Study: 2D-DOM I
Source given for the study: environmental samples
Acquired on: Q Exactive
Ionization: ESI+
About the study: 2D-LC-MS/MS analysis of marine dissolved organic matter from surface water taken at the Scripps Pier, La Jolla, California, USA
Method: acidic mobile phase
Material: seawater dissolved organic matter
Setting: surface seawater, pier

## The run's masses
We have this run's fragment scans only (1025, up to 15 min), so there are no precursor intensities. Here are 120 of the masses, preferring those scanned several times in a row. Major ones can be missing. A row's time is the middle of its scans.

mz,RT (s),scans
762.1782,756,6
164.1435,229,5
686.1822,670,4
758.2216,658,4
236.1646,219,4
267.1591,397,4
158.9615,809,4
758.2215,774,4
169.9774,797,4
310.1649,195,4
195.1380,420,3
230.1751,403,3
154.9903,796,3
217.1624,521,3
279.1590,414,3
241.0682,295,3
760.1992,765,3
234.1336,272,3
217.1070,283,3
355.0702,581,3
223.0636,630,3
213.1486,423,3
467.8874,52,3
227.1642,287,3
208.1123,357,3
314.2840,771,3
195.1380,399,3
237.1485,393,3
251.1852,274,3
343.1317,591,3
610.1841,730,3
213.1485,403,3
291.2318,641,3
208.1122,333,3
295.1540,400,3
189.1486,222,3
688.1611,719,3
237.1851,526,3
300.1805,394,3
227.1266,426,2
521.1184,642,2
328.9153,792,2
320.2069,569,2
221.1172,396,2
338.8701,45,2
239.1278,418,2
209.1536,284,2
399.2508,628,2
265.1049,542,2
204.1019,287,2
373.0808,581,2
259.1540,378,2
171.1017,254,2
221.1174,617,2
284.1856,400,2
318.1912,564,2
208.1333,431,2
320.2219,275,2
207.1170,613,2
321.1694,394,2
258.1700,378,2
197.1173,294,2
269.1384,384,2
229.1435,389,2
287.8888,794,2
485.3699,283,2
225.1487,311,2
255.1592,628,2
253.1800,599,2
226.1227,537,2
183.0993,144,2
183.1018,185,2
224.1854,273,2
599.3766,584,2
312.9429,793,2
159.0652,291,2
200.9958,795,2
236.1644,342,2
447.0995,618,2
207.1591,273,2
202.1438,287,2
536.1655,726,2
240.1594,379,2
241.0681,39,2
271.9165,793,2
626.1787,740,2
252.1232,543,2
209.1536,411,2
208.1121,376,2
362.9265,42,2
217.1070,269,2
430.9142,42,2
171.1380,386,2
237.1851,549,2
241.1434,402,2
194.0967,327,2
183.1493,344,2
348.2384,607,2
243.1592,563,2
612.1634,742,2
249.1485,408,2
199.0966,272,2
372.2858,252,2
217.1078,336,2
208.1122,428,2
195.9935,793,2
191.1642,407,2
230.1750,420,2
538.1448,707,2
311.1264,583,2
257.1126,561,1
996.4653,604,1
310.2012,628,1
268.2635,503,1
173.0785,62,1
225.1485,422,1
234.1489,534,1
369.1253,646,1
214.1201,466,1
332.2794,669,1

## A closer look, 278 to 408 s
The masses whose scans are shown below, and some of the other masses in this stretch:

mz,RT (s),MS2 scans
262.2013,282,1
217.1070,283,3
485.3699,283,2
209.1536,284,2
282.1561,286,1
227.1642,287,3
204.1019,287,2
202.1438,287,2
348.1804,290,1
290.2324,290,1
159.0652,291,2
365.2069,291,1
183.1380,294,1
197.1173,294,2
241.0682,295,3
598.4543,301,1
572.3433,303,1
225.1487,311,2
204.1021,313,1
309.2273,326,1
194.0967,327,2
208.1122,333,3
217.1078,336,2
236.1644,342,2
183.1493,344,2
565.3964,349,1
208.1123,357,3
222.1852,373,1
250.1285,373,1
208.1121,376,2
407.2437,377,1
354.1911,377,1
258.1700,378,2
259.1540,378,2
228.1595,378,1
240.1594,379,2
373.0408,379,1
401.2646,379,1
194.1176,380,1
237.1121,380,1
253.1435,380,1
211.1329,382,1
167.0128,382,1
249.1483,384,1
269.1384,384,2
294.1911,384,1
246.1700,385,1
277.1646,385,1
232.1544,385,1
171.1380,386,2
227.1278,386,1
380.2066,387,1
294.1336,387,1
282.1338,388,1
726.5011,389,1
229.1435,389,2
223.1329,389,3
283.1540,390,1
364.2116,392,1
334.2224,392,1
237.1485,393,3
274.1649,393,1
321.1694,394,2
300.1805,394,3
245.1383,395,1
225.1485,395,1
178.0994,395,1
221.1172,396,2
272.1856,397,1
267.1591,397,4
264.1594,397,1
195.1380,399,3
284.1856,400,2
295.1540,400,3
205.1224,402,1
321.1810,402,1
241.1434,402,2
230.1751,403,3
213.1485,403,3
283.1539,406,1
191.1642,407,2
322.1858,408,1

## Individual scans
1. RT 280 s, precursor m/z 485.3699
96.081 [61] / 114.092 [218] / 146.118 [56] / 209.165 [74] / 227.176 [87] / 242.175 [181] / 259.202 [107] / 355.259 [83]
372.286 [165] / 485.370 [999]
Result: Likely formula C25H48N4O5 ([M+H]+, ion C25H49N4O5+). Confidence 1.00. Class: Carboxylic acids and derivatives.
Ranked candidates for C25H48N4O5 [M+H]+:
COC(=O)CCCCCNC(=O)CCCCCNC(=O)CCCCCNC(=O)CCCCCN (in silico) 0.21
something else 0.79
Peak formulas, by exact mass:
485.370 precursor
372.286 C19H38N3O4+
355.259 C19H35N2O4+
259.202 C13H27N2O3+
242.175 C13H24NO3+
227.176 C12H23N2O2+
209.165 C12H21N2O+
146.118 C7H16NO2+
114.092 C6H12NO+
96.081 C6H10N+

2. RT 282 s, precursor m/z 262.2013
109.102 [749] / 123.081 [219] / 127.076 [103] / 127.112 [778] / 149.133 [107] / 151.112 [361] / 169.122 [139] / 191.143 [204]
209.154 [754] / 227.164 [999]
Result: Likely formula C13H24O4 ([M+NH4]+, ion C13H28NO4+). Confidence 0.99.
Ranked candidates for C13H24O4 [M+NH4]+:
CC(=O)CCC(O)C1(C)CCC(C(C)(C)O)O1 0.11
something else 0.89
Peak formulas, by exact mass:
227.164 C13H23O3+ loss of H2O + NH3
209.154 C13H21O2+ loss of 2 H2O + NH3
191.143 C13H19O+
169.122 C10H17O2+
151.112 C10H15O+
149.133 C11H17+
127.112 C8H15O+
127.076 C7H11O2+
123.081 C8H11O+
109.102 C8H13+

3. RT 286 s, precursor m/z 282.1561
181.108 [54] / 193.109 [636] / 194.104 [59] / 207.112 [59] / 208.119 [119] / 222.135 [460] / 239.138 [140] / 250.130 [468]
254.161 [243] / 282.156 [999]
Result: Likely formula C12H19N5O3 ([M+H]+, ion C12H20N5O3+). Confidence 0.97.
Peak formulas, by exact mass:
282.156 precursor
254.161 C11H20N5O2+ loss of CO
250.130 C11H16N5O2+ loss of CH4O
239.138 C10H17N5O2+•
222.135 C10H16N5O+ loss of C2H4O2
208.119 C9H14N5O+ loss of C3H6O2
194.104 C8H12N5O+ loss of C4H8O2
193.109 C9H13N4O+ loss of C3H7NO2
181.108 C8H13N4O+

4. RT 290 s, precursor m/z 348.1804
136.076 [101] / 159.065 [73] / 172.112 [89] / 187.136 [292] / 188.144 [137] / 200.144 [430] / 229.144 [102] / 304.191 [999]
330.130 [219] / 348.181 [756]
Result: Ion formula probably C19H26NO5+. Confidence 0.53.
Peak formulas, by exact mass:
348.181 precursor
304.191 C18H26NO3+ loss of CO2
229.144 C12H21O4+
200.144 C14H18N+
188.144 C13H18N+
187.136 C13H17N+•
172.112 C12H14N+
159.065 C7H11O4+
136.076 C8H10NO+

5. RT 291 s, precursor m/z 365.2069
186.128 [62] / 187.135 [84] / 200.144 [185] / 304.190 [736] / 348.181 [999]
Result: The ion is C19H29N2O5+. Confidence 0.98.
Peak formulas, by exact mass:
348.181 C19H26NO5+ loss of NH3
304.190 C18H26NO3+ loss of CH3NO2
200.144 C14H18N+
186.128 C13H16N+

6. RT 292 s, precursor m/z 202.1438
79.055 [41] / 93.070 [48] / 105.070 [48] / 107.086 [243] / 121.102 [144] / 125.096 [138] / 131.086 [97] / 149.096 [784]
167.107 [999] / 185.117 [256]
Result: Likely formula C10H16O3 ([M+NH4]+, ion C10H20NO3+). Confidence 0.99. Class: Lactones.
Ranked candidates for C10H16O3 [M+NH4]+:
CC(=O)CCCCC1CCC(=O)O1 (in silico) 0.17
CC(=O)CCC1CC(=O)OC1(C)C 0.03
6,6-dimethyl-5-(2-oxopropyl)oxan-2-one, CC(=O)CC1CCC(=O)OC1(C)C 0.03
something else 0.77
Peak formulas, by exact mass:
185.117 C10H17O3+ loss of NH3
167.107 C10H15O2+ loss of H2O + NH3
149.096 C10H13O+ loss of 2 H2O + NH3
131.086 C10H11+
125.096 C8H13O+ loss of C2H7NO2
121.102 C9H13+
107.086 C8H11+
105.070 C8H9+
93.070 C7H9+
79.055 C6H7+

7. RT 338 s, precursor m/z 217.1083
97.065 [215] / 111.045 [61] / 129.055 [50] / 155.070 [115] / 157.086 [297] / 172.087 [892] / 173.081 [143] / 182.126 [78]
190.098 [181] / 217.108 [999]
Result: The ion is C10H17O5+. A better scan would help confirm this.

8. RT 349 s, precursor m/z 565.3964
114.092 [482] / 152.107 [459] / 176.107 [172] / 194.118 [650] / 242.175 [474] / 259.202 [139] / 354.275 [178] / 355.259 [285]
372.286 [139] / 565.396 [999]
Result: Ion formula probably C30H53N4O6+. Confidence 0.75.
Peak formulas, by exact mass:
565.396 precursor
372.286 C19H38N3O4+
355.259 C19H35N2O4+
354.275 C19H36N3O3+
259.202 C13H27N2O3+
242.175 C13H24NO3+
194.118 C11H16NO2+
176.107 C11H14NO+
152.107 C9H14NO+
114.092 C6H12NO+

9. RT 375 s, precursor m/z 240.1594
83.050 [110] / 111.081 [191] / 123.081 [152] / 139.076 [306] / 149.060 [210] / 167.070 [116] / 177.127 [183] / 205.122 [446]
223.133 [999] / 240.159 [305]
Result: The ion is C13H22NO3+. Confidence 1.00.
Peak formulas, by exact mass:
240.159 precursor
223.133 C13H19O3+ loss of NH3
205.122 C13H17O2+ loss of H2O + NH3
177.127 C12H17O+ loss of CH5NO2
167.070 C9H11O3+ loss of C4H11N
139.076 C8H11O2+
123.081 C8H11O+
111.081 C7H11O+
83.050 C5H7O+

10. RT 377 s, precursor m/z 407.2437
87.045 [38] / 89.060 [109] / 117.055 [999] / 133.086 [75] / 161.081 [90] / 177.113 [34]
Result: Ranked ion formulas (unconfirmed): C23H35O6+ 0.61. If right, neutral C23H34O6, [M+H]+. Assuming C23H35O6+: assigned product ions: 161.081 C7H13O4+, 117.055 C5H9O3+.

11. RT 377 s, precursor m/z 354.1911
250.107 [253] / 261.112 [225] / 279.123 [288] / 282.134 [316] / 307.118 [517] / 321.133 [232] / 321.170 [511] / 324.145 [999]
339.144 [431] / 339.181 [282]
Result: Ion formula probably C18H28NO6+. Confidence 0.84.
Peak formulas, by exact mass:
324.145 C16H22NO6+ loss of C2H6
282.134 C14H20NO5+ loss of C4H8O
279.123 C15H19O5+ loss of C3H9NO
261.112 C15H17O4+
250.107 C13H16NO4+

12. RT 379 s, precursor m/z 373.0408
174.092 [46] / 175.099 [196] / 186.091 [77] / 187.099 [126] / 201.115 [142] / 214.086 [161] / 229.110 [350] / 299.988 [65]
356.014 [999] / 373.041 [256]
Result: Neutral losses: NH3 to 356.014. Ranked ion formulas (unconfirmed): C14H14N4NaO3S2+ 0.09.

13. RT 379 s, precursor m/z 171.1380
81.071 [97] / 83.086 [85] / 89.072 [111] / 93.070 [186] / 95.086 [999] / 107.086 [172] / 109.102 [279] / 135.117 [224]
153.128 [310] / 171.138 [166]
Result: Likely formula C10H18O2 ([M+H]+, ion C10H19O2+). Confidence 0.99.
Ranked candidates for C10H18O2 [M+H]+:
3-propan-2-ylheptane-2,6-dione, CC(=O)CCC(C(C)=O)C(C)C 0.21
delta-Decalactone, CCCCCC1CCCC(=O)O1 0.08
decane-2,9-dione, CC(=O)CCCCCCC(C)=O 0.04
something else 0.67
Peak formulas, by exact mass:
171.138 precursor
153.128 C10H17O+ loss of H2O
135.117 C10H15+ loss of 2 H2O
109.102 C8H13+ loss of C2H6O2
107.086 C8H11+
95.086 C7H11+ loss of C3H8O2
93.070 C7H9+
83.086 C6H11+ loss of C4H8O2
81.071 C6H9+ loss of C4H10O2

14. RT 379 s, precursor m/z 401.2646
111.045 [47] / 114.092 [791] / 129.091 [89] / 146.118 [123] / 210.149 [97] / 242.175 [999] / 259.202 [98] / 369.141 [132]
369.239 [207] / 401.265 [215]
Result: Tentatively COC(=O)CCCCCNC(=O)CCCCC(=O)NCCCCCC(=O)OC or a related isomer (C20H36N2O6, [M+H]+). Confidence 0.52. Class: Fatty Acyls.
Peak formulas, by exact mass:
401.265 precursor
369.239 C19H33N2O5+ loss of CH4O
259.202 C13H27N2O3+
242.175 C13H24NO3+
210.149 C12H20NO2+
146.118 C7H16NO2+
129.091 C7H13O2+
114.092 C6H12NO+
111.045 C6H7O2+

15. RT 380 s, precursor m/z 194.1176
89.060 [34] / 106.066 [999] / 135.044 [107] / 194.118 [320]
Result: Likely formula C11H15NO2 ([M+H]+, ion C11H16NO2+). Confidence 0.99.
Peak formulas, by exact mass:
194.118 precursor
135.044 C8H7O2+ loss of C3H9N
106.066 C7H8N+ loss of C4H8O2

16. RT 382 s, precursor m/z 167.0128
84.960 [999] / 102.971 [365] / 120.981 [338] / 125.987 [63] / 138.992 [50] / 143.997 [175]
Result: Likely inorganic or metal-containing ion. Confidence 0.80.

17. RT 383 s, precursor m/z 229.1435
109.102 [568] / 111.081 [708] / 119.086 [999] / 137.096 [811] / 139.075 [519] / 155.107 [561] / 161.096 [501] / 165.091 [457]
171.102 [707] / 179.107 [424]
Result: The ion is C12H21O4+. Confidence 1.00.
Peak formulas, by exact mass:
179.107 C11H15O2+
171.102 C9H15O3+ loss of C3H6O
165.091 C10H13O2+
161.096 C11H13O+
155.107 C9H15O2+ loss of C3H6O2
139.075 C8H11O2+ loss of C4H10O2
137.096 C9H13O+ loss of C3H8O3
119.086 C9H11+
111.081 C7H11O+
109.102 C8H13+

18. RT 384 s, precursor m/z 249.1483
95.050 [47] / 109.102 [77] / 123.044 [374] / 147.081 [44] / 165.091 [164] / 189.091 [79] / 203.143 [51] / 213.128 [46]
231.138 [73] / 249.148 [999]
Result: The ion is C15H21O3+. Confidence 1.00.
Peak formulas, by exact mass:
249.148 precursor
231.138 C15H19O2+ loss of H2O
213.128 C15H17O+ loss of 2 H2O
203.143 C14H19O+ loss of CH2O2
189.091 C12H13O2+ loss of C3H8O
165.091 C10H13O2+ loss of C5H8O
147.081 C10H11O+
123.044 C7H7O2+
109.102 C8H13+
95.050 C6H7O+

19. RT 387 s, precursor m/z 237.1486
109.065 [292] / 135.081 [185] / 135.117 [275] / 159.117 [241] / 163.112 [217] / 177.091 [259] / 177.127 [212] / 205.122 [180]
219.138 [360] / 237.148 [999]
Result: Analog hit: Walleminone | C=C1CC(O)C(O)C(C)C(=O)CC2C1CC2(C)C | [M+H-H2O]+ | delta +1.9793 | +O -CH2. That gives C14H21O3+. Treat the relationship as a lead only.
Peak formulas, by exact mass:
237.148 precursor
219.138 C14H19O2+ loss of H2O
177.127 C12H17O+ loss of C2H4O2
177.091 C11H13O2+ loss of C3H8O
163.112 C11H15O+ loss of C3H6O2
159.117 C12H15+ loss of C2H6O3
135.117 C10H15+
135.081 C9H11O+
109.065 C7H9O+

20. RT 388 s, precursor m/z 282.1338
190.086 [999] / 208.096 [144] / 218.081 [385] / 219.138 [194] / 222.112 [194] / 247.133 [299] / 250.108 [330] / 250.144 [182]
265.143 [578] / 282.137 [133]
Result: Likely formula C14H19NO5 ([M+H]+, ion C14H20NO5+). Confidence 0.87.
Peak formulas, by exact mass:
282.137 precursor
250.108 C13H16NO4+ loss of CH4O
222.112 C12H16NO3+ loss of C2H4O2
218.081 C12H12NO3+
190.086 C11H12NO2+ loss of C3H8O3

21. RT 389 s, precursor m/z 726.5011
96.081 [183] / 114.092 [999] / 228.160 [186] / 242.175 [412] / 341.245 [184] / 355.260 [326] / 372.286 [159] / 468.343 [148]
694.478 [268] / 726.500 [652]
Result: Ion formula probably C37H68N5O9+. Confidence 0.64.
Peak formulas, by exact mass:
726.500 precursor
694.478 C36H64N5O8+ loss of CH4O
468.343 C25H46N3O5+
372.286 C19H38N3O4+
355.260 C19H35N2O4+
341.245 C18H33N2O4+
242.175 C13H24NO3+
228.160 C12H22NO3+
114.092 C6H12NO+
96.081 C6H10N+

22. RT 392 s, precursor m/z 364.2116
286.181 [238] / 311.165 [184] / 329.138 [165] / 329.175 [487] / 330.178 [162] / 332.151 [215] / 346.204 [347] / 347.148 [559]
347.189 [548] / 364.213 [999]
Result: Ion formula probably C20H30NO5+. Confidence 0.88.
Peak formulas, by exact mass:
364.213 precursor
329.175 C20H25O4+ loss of H2O + NH3
311.165 C20H23O3+ loss of 2 H2O + NH3
286.181 C18H24NO2+ loss of C2H6O3

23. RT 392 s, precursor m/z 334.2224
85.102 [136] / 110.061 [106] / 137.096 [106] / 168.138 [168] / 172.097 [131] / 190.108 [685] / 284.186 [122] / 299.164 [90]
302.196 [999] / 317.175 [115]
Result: Ion formula probably C16H32NO6+. Confidence 0.60.
Peak formulas, by exact mass:
302.196 C15H28NO5+ loss of CH4O
284.186 C15H26NO4+
190.108 C8H16NO4+
172.097 C8H14NO3+
168.138 C10H18NO+
137.096 C9H13O+
110.061 C6H8NO+
85.102 C6H13+

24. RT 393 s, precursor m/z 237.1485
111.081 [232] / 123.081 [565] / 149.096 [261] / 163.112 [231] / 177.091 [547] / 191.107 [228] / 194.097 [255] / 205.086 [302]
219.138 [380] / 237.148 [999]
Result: Likely formula C14H20O3 ([M+H]+, ion C14H21O3+). Confidence 0.83.
Peak formulas, by exact mass:
237.148 precursor
219.138 C14H19O2+ loss of H2O
191.107 C12H15O2+ loss of C2H6O
177.091 C11H13O2+ loss of C3H8O
163.112 C11H15O+ loss of C3H6O2
149.096 C10H13O+ loss of C4H8O2
123.081 C8H11O+
111.081 C7H11O+

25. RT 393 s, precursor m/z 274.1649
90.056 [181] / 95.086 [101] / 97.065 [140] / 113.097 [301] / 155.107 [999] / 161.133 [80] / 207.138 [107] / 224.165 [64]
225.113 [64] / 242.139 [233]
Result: Ion formula probably C13H24NO5+. Confidence 0.90.
Peak formulas, by exact mass:
242.139 C12H20NO4+ loss of CH4O
225.113 C12H17O4+
161.133 C12H17+
155.107 C9H15O2+
113.097 C7H13O+
97.065 C6H9O+
95.086 C7H11+
90.056 C3H8NO2+

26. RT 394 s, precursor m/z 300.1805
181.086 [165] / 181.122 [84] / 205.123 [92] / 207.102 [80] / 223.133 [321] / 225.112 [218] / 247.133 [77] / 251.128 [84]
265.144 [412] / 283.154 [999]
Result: Likely formula C15H22O5 ([M+NH4]+, ion C15H26NO5+). Confidence 0.98.
Peak formulas, by exact mass:
283.154 C15H23O5+ loss of NH3
265.144 C15H21O4+ loss of H2O + NH3
251.128 C14H19O4+
247.133 C15H19O3+ loss of 2 H2O + NH3
225.112 C12H17O4+ loss of C3H9NO
223.133 C13H19O3+ loss of C2H7NO2
207.102 C12H15O3+
205.123 C13H17O2+
181.122 C11H17O2+
181.086 C10H13O3+

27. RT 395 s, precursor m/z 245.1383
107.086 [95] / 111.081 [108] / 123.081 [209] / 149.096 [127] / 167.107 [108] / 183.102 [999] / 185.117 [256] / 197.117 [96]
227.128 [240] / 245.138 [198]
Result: The ion is C12H21O5+. Another ion of the same compound would help confirm this. Confidence 0.93.
Peak formulas, by exact mass:
245.138 precursor
227.128 C12H19O4+ loss of H2O
197.117 C11H17O3+ loss of CH4O2
185.117 C10H17O3+ loss of C2H4O2
183.102 C10H15O3+ loss of C2H6O2
167.107 C10H15O2+ loss of C2H6O3
149.096 C10H13O+
123.081 C8H11O+
111.081 C7H11O+
107.086 C8H11+

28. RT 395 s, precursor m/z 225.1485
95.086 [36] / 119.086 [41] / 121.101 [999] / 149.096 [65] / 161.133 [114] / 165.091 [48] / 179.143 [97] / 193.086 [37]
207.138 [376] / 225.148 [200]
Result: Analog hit: 2-Methyl-3-methoxy-4-phenylbutyric acid | COC(Cc1ccccc1)C(C)C(=O)O | [M+H]+ | delta +16.0313 | +CH4. Likely C13H20O3, observed as [M+H]+. The formula is firmer than the structure.
Peak formulas, by exact mass:
225.148 precursor
207.138 C13H19O2+ loss of H2O
179.143 C12H19O+ loss of CH2O2
165.091 C10H13O2+ loss of C3H8O
161.133 C12H17+ loss of CH2O2 + H2O
149.096 C10H13O+ loss of C3H8O2
121.101 C9H13+
119.086 C9H11+
95.086 C7H11+

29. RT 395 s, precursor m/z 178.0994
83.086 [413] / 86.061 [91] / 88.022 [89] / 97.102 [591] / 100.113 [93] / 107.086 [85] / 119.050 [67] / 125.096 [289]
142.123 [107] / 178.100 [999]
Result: [M+H]+ of C8H16ClNO; best candidate, uncertain: 8-chlorooctanamide, NC(=O)CCCCCCCCl. Confidence 0.62. Class: Fatty Acyls.
Ranked candidates for C8H16ClNO [M+H]+:
8-chlorooctanamide, NC(=O)CCCCCCCCl 0.62
something else 0.38
Peak formulas, by exact mass:
178.100 precursor
142.123 C8H16NO+ loss of HCl
100.113 C6H14N+ loss of C2H3ClO
97.102 C7H13+ loss of CH4ClNO
86.061 C4H8NO+ loss of C4H9Cl
83.086 C6H11+ loss of C2H6ClNO

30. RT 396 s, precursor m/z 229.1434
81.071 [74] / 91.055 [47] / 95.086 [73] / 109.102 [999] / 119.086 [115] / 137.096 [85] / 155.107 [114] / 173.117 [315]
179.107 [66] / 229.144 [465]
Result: Likely formula C12H20O4 ([M+H]+, ion C12H21O4+). Confidence 0.90.
Peak formulas, by exact mass:
229.144 precursor
179.107 C11H15O2+
173.117 C9H17O3+ loss of C3H4O
155.107 C9H15O2+ loss of C3H6O2
137.096 C9H13O+ loss of C3H8O3
119.086 C9H11+
109.102 C8H13+
95.086 C7H11+
91.055 C7H7+
81.071 C6H9+

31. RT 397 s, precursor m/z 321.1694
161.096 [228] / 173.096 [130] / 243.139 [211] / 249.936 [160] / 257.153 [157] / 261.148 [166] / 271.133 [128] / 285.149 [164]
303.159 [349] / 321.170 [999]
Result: The ion is C18H25O5+. Confidence 0.99.
Peak formulas, by exact mass:
321.170 precursor
303.159 C18H23O4+ loss of H2O
285.149 C18H21O3+ loss of 2 H2O
271.133 C17H19O3+
243.139 C16H19O2+ loss of C2H6O3
173.096 C12H13O+
161.096 C11H13O+

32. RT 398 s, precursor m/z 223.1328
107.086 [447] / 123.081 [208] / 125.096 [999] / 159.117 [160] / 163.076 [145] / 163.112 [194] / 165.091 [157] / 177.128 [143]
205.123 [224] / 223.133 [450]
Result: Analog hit: 9-Epiblumenol B | CC1=CC(=O)CC(C)(C)C1(O)CCC(C)O | [M+H-H2O]+ | delta +13.9793 | +O -H2. Ion formula C13H19O3+. The scaffold is a hypothesis.
Peak formulas, by exact mass:
223.133 precursor
205.123 C13H17O2+ loss of H2O
177.128 C12H17O+ loss of CH2O2
165.091 C10H13O2+ loss of C3H6O
163.112 C11H15O+ loss of C2H4O2
163.076 C10H11O2+ loss of C3H8O
125.096 C8H13O+ loss of C5H6O2
123.081 C8H11O+
107.086 C8H11+

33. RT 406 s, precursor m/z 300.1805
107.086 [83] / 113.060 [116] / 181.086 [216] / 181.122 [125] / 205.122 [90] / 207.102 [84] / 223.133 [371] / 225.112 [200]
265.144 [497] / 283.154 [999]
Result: Likely formula C15H22O5 ([M+NH4]+, ion C15H26NO5+). Confidence 0.99.
Peak formulas, by exact mass:
283.154 C15H23O5+ loss of NH3
265.144 C15H21O4+ loss of H2O + NH3
225.112 C12H17O4+ loss of C3H9NO
223.133 C13H19O3+ loss of C2H7NO2
207.102 C12H15O3+
205.122 C13H17O2+
181.122 C11H17O2+
181.086 C10H13O3+
113.060 C6H9O2+
107.086 C8H11+

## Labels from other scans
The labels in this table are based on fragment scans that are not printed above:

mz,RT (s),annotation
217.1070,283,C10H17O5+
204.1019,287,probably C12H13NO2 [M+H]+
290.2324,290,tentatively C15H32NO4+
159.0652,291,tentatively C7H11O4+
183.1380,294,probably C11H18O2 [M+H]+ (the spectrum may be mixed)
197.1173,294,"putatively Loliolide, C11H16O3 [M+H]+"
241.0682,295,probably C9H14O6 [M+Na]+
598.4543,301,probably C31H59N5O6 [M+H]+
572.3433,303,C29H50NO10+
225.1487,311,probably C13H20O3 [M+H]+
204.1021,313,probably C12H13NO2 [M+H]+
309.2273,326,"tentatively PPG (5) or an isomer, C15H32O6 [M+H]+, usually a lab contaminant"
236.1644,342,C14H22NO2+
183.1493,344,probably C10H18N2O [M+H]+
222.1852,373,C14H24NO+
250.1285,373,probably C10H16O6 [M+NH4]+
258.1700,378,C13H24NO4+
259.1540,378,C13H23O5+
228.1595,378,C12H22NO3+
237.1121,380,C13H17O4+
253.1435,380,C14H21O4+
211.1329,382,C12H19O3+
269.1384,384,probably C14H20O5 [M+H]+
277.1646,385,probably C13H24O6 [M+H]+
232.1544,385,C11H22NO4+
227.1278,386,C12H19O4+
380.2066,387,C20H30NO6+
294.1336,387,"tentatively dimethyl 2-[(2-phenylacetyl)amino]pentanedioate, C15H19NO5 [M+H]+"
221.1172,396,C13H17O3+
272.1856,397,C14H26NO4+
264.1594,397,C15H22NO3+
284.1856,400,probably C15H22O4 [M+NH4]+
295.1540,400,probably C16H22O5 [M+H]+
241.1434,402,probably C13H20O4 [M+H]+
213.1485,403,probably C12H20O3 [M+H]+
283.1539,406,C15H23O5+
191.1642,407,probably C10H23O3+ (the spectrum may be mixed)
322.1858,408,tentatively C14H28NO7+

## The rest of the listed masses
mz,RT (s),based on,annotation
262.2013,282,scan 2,probably C13H24O4 [M+NH4]+
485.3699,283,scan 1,probably C25H48N4O5 [M+H]+
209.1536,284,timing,probably [M+H-2H2O]+ of the molecule that gives 262.2013 (C13H24O4)
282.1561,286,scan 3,probably C12H19N5O3 [M+H]+
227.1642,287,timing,probably [M+H-H2O]+ of the molecule that gives 262.2013 (C13H24O4)
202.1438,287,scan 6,probably C10H16O3 [M+NH4]+
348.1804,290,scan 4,tentatively C19H26NO5+
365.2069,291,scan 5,C19H29N2O5+
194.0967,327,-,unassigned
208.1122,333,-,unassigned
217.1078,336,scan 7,probably C10H17O5+
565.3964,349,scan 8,tentatively C30H53N4O6+
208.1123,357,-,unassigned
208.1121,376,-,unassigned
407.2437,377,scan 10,unassigned
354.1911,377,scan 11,tentatively C18H28NO6+
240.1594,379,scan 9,C13H22NO3+
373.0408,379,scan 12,unassigned
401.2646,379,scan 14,"tentatively COC(=O)CCCCCNC(=O)CCCCC(=O)NCCCCCC(=O)OC or an isomer, C20H36N2O6 [M+H]+, usually a lab contaminant"
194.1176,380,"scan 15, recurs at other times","probably C11H15NO2 [M+H]+ (perhaps background, or a peak's tail)"
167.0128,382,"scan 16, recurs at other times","probably an inorganic or metal-containing ion (perhaps background, or a peak's tail)"
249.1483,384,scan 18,C15H21O3+
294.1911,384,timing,probably [M+NH4]+ of the molecule that gives 277.1646 (C13H24O6)
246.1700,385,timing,probably [M+NH4]+ of the molecule that gives 229.1435 (C12H20O4)
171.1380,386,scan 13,probably C10H18O2 [M+H]+
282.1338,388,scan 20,probably C14H19NO5 [M+H]+
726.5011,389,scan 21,tentatively C37H68N5O9+
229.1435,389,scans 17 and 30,probably C12H20O4 [M+H]+
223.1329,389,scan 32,C13H19O3+
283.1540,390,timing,probably [M+H]+ of the molecule that gives 300.1805 (C15H22O5)
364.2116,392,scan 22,tentatively C20H30NO5+
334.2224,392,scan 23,tentatively C16H32NO6+
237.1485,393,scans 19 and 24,probably C14H20O3 [M+H]+
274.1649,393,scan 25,tentatively C13H24NO5+
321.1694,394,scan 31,C18H25O5+
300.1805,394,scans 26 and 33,probably C15H22O5 [M+NH4]+
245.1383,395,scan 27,probably C12H21O5+
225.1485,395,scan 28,probably C13H20O3 [M+H]+
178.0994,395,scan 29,"tentatively 8-chlorooctanamide, C8H16ClNO [M+H]+"
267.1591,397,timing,probably [M+H]+ of the molecule that gives 284.1856 (C15H22O4)
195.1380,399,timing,probably [M+H-H2O]+ of the molecule that gives 213.1485 (C12H20O3)
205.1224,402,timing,probably [M+H-2H2O]+ of the molecule that gives 241.1434 (C13H20O4)
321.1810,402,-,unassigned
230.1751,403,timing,probably [M+NH4]+ of the molecule that gives 213.1485 (C12H20O3)

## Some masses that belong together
- At 282 s, 3 masses probably come from one molecule, C13H24O4: 262.2013 [M+NH4]+, 227.1642 [M+H-H2O]+ and 209.1536 [M+H-2H2O]+.
- At 385 s, 2 masses probably come from one molecule, C13H24O6: 277.1646 [M+H]+ and 294.1911 [M+NH4]+.
- At 389 s, 2 masses probably come from one molecule, C12H20O4: 229.1435 [M+H]+ and 246.1700 [M+NH4]+.
- At 394 s, 2 masses probably come from one molecule, C15H22O5: 300.1805 [M+NH4]+ and 283.1540 [M+H]+.
- At 400 s, 2 masses probably come from one molecule, C15H22O4: 284.1856 [M+NH4]+ and 267.1591 [M+H]+.
- At 402 s, 2 masses probably come from one molecule, C13H20O4: 241.1434 [M+H]+ and 205.1224 [M+H-2H2O]+.
- At 403 s, 3 masses probably come from one molecule, C12H20O3: 213.1485 [M+H]+, 230.1751 [M+NH4]+ and 195.1380 [M+H-H2O]+.